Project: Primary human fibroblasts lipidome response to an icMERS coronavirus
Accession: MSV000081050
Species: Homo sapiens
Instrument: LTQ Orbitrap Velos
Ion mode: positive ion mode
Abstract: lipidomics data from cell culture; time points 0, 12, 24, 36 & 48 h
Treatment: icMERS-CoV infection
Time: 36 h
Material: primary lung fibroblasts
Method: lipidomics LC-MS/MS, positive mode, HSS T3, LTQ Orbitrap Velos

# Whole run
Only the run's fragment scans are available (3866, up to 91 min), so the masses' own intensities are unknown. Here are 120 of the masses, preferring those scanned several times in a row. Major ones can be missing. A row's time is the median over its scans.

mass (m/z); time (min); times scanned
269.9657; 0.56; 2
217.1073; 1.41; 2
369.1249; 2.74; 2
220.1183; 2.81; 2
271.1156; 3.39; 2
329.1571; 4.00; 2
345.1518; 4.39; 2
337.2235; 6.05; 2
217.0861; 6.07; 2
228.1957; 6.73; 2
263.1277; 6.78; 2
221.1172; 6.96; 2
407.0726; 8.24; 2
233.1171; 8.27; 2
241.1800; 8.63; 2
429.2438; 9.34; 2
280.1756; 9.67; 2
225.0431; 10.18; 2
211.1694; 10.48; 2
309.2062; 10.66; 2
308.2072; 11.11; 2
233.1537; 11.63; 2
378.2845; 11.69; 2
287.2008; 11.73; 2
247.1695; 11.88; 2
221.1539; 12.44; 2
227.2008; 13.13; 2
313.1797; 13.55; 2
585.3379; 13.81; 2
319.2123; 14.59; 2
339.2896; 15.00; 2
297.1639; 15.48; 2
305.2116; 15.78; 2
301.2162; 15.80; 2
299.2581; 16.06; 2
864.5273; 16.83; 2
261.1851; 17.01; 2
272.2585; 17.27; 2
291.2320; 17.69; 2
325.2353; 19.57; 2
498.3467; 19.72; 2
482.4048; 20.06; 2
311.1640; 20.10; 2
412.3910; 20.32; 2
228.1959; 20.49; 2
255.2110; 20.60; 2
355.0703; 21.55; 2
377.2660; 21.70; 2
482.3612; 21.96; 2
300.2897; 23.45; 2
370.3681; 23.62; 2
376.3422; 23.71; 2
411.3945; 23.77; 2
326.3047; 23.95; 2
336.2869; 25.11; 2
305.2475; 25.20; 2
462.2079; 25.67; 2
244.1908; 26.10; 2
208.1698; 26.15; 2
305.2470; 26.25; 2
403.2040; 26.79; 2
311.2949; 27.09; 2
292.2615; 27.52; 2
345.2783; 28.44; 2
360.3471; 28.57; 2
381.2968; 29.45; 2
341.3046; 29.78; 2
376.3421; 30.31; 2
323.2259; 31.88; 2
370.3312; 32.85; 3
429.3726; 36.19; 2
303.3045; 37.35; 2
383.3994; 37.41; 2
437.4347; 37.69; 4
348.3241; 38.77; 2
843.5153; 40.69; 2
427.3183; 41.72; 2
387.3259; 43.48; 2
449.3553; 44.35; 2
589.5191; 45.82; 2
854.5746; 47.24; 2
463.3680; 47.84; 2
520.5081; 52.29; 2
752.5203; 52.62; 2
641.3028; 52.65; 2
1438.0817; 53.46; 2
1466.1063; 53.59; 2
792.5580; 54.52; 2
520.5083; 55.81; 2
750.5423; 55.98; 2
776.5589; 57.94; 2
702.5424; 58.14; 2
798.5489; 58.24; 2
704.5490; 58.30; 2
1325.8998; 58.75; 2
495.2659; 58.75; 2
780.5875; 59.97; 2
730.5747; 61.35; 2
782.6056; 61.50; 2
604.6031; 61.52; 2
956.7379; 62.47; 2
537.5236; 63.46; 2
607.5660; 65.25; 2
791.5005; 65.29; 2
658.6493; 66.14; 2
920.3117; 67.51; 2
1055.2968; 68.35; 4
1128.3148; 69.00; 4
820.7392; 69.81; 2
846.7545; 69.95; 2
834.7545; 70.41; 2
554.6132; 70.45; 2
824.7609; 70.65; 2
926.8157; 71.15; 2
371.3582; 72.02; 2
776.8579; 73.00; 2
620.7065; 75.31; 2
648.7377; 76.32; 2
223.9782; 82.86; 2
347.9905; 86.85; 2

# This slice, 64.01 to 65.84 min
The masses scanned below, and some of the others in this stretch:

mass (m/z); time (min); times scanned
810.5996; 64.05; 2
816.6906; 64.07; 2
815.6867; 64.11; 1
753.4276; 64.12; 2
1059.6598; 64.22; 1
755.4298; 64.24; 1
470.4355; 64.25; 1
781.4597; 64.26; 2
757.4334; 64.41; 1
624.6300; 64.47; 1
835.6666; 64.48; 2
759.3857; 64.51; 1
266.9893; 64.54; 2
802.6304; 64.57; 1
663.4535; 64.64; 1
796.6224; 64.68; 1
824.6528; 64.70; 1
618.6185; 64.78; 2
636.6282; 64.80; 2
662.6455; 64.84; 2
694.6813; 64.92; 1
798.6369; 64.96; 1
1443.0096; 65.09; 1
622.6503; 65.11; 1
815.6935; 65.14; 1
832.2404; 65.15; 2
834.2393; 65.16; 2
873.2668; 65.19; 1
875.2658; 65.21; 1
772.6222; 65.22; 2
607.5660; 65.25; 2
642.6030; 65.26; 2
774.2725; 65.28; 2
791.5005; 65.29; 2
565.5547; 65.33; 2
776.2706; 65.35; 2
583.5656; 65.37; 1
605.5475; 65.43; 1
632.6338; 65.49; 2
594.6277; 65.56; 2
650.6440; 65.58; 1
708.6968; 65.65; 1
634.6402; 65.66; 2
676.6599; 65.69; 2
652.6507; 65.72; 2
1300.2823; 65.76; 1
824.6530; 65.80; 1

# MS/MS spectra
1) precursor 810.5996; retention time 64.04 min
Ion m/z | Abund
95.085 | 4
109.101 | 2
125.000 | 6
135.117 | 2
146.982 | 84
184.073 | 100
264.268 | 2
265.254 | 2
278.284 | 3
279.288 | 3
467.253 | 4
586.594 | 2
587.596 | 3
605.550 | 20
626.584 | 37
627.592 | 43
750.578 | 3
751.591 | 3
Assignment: Ion C46H85NO8P+, likely [M+H]+ of C46H84NO8P; structure open. Estimated probability 0.95. Likely class: Glycerophospholipids.

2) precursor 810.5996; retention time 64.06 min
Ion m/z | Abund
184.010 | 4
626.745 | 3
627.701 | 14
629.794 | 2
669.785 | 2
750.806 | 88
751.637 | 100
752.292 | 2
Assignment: The ion is C46H85NO8P+. This scan alone may not settle the call. Much of the strong signal is not assigned to this ion.

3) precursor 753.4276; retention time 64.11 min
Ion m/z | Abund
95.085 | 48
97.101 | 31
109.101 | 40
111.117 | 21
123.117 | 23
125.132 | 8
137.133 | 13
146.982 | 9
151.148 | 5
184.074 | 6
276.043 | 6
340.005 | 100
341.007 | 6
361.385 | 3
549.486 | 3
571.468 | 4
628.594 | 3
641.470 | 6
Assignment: Fragments with one fitting formula: 123.117 C9H15+, 111.117 C8H15+, 109.101 C8H13+, 97.101 C7H13+, 95.085 C7H11+. No formula scored well. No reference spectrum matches.

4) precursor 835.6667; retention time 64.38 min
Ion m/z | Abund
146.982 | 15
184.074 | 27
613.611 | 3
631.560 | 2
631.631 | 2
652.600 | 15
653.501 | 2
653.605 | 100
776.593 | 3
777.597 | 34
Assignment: [M+Na]+ of SM 42:2;O2, C47H93N2O6P. Estimated probability 0.98.

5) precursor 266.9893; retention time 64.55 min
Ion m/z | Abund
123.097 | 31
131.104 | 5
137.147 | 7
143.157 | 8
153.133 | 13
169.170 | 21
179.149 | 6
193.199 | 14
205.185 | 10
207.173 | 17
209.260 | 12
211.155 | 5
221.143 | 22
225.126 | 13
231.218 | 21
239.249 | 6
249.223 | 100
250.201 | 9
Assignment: Likely inorganic or metal-containing ion. This scan alone may not settle the call. Estimated probability 0.78.

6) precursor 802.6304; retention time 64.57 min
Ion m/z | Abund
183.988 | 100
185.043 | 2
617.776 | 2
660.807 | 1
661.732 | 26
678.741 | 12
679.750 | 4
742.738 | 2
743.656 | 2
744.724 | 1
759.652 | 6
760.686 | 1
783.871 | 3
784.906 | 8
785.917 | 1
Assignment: Best ion formula, uncertain: C45H89NO8P+.

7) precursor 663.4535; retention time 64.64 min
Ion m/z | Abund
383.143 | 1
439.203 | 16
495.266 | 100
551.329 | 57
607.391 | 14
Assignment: Level 2: Tris(2,4-di-tert-butylphenyl)phosphate | C42H63O4P | [M+H]+ | CC(C)(C)c1ccc(OP(=O)(Oc2ccc(C(C)(C)C)cc2C(C)(C)C)Oc2ccc(C(C)(C)C)cc2C(C)(C)C)c(C(C)(C)C)c1. Class: Organic acids and derivatives > Organic phosphoric acids and derivatives.

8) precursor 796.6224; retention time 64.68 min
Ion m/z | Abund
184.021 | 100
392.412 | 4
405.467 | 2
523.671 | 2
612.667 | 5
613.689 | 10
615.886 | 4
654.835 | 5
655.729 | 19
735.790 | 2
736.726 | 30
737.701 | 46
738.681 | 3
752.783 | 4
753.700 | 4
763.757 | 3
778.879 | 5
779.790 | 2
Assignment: Best ion formula, uncertain: C46H87NO7P+. This scan alone may not settle the call. Much of the strong signal is not assigned to this ion.

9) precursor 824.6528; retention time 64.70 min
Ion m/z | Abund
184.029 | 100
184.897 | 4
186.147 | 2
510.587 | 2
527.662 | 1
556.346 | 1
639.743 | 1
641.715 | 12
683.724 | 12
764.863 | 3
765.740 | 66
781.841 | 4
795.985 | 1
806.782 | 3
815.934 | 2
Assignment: Best ion formula, uncertain: C48H91NO7P+. Estimated probability 0.60.

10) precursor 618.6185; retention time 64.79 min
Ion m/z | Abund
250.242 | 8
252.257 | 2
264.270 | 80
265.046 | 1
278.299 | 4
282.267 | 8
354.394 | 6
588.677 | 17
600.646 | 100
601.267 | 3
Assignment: Fragments are those of a ceramide. Mass fits Cer 18:1;O2/23:0, C41H81NO3, as [M+H-H2O]+. Double-bond positions are not determined.

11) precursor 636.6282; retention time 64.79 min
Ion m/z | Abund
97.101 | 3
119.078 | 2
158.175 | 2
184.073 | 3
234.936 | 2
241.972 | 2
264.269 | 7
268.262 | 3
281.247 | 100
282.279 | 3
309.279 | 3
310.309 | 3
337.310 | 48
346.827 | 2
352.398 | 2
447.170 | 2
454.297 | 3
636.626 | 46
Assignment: The ion is C41H82NO3+. Estimated probability 0.94.

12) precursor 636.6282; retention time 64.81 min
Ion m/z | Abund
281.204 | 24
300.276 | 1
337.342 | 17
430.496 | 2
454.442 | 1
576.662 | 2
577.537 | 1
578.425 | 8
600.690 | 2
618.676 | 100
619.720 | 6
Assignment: Best ion formula, uncertain: C41H82NO3+. Much of the strong signal is not assigned to this ion.

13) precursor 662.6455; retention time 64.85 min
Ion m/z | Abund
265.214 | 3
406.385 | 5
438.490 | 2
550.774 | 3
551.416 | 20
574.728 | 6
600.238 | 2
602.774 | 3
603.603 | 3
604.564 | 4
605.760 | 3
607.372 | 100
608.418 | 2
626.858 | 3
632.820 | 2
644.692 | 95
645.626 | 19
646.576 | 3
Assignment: Best ion formula, uncertain: C43H84NO3+. This scan alone may not settle the call. Much of the strong signal is not assigned to this ion.

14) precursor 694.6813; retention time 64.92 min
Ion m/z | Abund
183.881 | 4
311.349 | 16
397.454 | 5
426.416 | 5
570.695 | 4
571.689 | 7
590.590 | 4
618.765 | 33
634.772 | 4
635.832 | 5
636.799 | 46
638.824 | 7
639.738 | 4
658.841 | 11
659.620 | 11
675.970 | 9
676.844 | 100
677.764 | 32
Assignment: Likely inorganic or metal-containing ion. Estimated probability 0.65.

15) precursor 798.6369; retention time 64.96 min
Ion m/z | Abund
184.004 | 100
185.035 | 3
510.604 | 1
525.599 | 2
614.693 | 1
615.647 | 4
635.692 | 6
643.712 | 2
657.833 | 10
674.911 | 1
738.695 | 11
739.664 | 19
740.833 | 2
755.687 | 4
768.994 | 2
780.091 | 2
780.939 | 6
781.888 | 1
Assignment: Best ion formula, uncertain: C46H89NO7P+. This scan alone may not settle the call.

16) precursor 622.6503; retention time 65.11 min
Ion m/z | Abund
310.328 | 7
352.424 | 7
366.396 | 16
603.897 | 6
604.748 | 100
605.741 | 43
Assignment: Likely inorganic or metal-containing ion. Estimated probability 0.80.

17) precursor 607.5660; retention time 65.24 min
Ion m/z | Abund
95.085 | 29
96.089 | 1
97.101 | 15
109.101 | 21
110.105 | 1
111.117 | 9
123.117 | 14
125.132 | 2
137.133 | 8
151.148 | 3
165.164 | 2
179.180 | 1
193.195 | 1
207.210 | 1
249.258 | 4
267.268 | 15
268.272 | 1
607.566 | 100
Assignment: The ion is C39H75O4+. Estimated probability 1.00. Likely class: Glycerolipids.

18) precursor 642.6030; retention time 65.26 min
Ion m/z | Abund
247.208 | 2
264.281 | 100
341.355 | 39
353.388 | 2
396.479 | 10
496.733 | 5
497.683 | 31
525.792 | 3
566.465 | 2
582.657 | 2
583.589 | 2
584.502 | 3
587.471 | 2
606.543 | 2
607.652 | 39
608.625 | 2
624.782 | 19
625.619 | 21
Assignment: Best ion formula, uncertain: C39H80NO5+.

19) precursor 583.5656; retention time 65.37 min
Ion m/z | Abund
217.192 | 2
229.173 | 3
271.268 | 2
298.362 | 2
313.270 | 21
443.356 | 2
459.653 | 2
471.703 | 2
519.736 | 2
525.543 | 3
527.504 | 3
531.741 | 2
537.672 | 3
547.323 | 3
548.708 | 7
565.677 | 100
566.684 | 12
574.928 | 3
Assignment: Best ion formula, uncertain: C37H75O4+. This scan alone may not settle the call. Much of the strong signal is not assigned to this ion.

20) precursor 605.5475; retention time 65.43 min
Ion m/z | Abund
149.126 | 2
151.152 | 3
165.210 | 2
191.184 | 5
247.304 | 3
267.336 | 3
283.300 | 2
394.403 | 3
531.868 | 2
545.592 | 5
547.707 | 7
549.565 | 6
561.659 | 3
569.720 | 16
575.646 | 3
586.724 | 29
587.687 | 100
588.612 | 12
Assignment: Likely inorganic or metal-containing ion. Estimated probability 0.65.

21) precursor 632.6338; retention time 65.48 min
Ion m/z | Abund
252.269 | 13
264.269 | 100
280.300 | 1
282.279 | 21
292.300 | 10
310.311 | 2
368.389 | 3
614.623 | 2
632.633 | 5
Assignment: The fragments point to ceramide: Cer 18:1;O2/24:0, C42H83NO3, [M+H-H2O]+.

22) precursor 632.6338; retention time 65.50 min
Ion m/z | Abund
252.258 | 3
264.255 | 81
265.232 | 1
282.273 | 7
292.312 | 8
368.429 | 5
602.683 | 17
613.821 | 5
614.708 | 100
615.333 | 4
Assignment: Likely inorganic or metal-containing ion. Estimated probability 0.80.

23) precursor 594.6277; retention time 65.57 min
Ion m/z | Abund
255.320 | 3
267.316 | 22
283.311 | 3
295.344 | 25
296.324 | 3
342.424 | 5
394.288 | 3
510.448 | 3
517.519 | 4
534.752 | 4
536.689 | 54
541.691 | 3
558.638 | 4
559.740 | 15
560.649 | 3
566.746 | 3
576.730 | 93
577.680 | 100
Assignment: Likely inorganic or metal-containing ion. Estimated probability 0.65.

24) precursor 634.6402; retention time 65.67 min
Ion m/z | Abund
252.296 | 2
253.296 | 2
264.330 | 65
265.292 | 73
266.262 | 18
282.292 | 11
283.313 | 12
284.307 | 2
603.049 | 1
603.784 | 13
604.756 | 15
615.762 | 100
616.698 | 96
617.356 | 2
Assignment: Likely inorganic or metal-containing ion. This scan alone may not settle the call. Estimated probability 0.76.

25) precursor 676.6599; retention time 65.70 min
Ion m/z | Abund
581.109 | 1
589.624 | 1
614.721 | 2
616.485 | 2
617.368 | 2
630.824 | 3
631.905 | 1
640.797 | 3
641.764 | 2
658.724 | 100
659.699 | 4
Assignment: Best ion formula, uncertain: C44H86NO3+. This scan alone may not settle the call.

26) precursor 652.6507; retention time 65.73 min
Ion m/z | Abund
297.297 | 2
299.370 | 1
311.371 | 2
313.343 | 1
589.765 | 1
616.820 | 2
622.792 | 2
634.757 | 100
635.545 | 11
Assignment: Best ion formula, uncertain: C42H84NO3+. What was isolated is the M+2 isotope of that ion.

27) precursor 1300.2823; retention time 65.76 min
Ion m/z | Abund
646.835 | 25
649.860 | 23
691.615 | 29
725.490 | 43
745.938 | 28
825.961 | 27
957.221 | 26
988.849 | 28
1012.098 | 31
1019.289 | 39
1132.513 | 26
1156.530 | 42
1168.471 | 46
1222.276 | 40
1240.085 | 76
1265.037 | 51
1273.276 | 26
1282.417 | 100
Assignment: Best ion formula, uncertain: C84H167N2O6+. Another ion of the same compound would help confirm this.

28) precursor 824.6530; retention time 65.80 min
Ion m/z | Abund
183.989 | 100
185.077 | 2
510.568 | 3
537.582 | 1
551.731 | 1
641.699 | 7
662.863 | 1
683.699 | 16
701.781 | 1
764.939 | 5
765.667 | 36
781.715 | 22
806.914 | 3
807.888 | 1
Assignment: Best ion formula, uncertain: C48H91NO7P+. This scan alone may not settle the call.

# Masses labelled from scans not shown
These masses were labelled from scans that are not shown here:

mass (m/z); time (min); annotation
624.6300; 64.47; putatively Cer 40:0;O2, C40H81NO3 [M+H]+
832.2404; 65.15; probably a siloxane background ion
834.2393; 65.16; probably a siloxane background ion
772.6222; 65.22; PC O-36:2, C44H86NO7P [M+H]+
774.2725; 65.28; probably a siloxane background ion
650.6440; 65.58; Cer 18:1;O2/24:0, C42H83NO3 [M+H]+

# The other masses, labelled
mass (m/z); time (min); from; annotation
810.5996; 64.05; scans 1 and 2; probably C46H84NO8P [M+H]+
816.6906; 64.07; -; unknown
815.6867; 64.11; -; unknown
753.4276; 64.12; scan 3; unknown
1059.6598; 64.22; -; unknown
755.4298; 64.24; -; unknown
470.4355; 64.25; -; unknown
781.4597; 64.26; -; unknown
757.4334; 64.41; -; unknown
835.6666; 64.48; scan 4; SM 42:2;O2, C47H93N2O6P [M+Na]+
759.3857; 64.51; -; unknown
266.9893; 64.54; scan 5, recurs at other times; probably an inorganic or metal-containing ion (perhaps background, or a peak's tail)
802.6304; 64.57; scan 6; tentatively C45H89NO8P+
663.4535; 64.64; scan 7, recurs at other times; putatively Tris(2,4-di-tert-butylphenyl)phosphate, C42H63O4P [M+H]+, usually a lab contaminant (perhaps background, or a peak's tail)
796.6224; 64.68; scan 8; tentatively C46H87NO7P+ (the spectrum may be mixed)
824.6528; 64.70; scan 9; tentatively C48H91NO7P+
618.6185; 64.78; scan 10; Cer 18:1;O2/23:0, C41H81NO3 [M+H-H2O]+
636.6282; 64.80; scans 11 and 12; C41H82NO3+
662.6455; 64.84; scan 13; tentatively C43H84NO3+ (the spectrum may be mixed)
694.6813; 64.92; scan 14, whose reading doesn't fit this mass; unknown
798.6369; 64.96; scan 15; tentatively C46H89NO7P+
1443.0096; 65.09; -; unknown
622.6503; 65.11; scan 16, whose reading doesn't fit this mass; unknown
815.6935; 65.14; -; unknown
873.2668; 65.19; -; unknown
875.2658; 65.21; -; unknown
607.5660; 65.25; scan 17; C39H75O4+
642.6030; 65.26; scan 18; tentatively C39H80NO5+
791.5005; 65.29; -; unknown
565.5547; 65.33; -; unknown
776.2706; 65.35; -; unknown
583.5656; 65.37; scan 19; tentatively C37H75O4+ (the spectrum may be mixed)
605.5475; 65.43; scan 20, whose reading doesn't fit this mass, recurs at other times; unknown (perhaps background, or a peak's tail)
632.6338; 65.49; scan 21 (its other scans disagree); Cer 18:1;O2/24:0, C42H83NO3 [M+H-H2O]+
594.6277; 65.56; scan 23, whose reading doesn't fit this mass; unknown
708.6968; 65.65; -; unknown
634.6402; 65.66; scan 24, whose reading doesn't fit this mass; unknown
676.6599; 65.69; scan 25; tentatively C44H86NO3+
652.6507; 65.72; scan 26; perhaps an isotope peak of C42H84NO3+
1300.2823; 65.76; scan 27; tentatively C84H167N2O6+
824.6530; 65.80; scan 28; tentatively C48H91NO7P+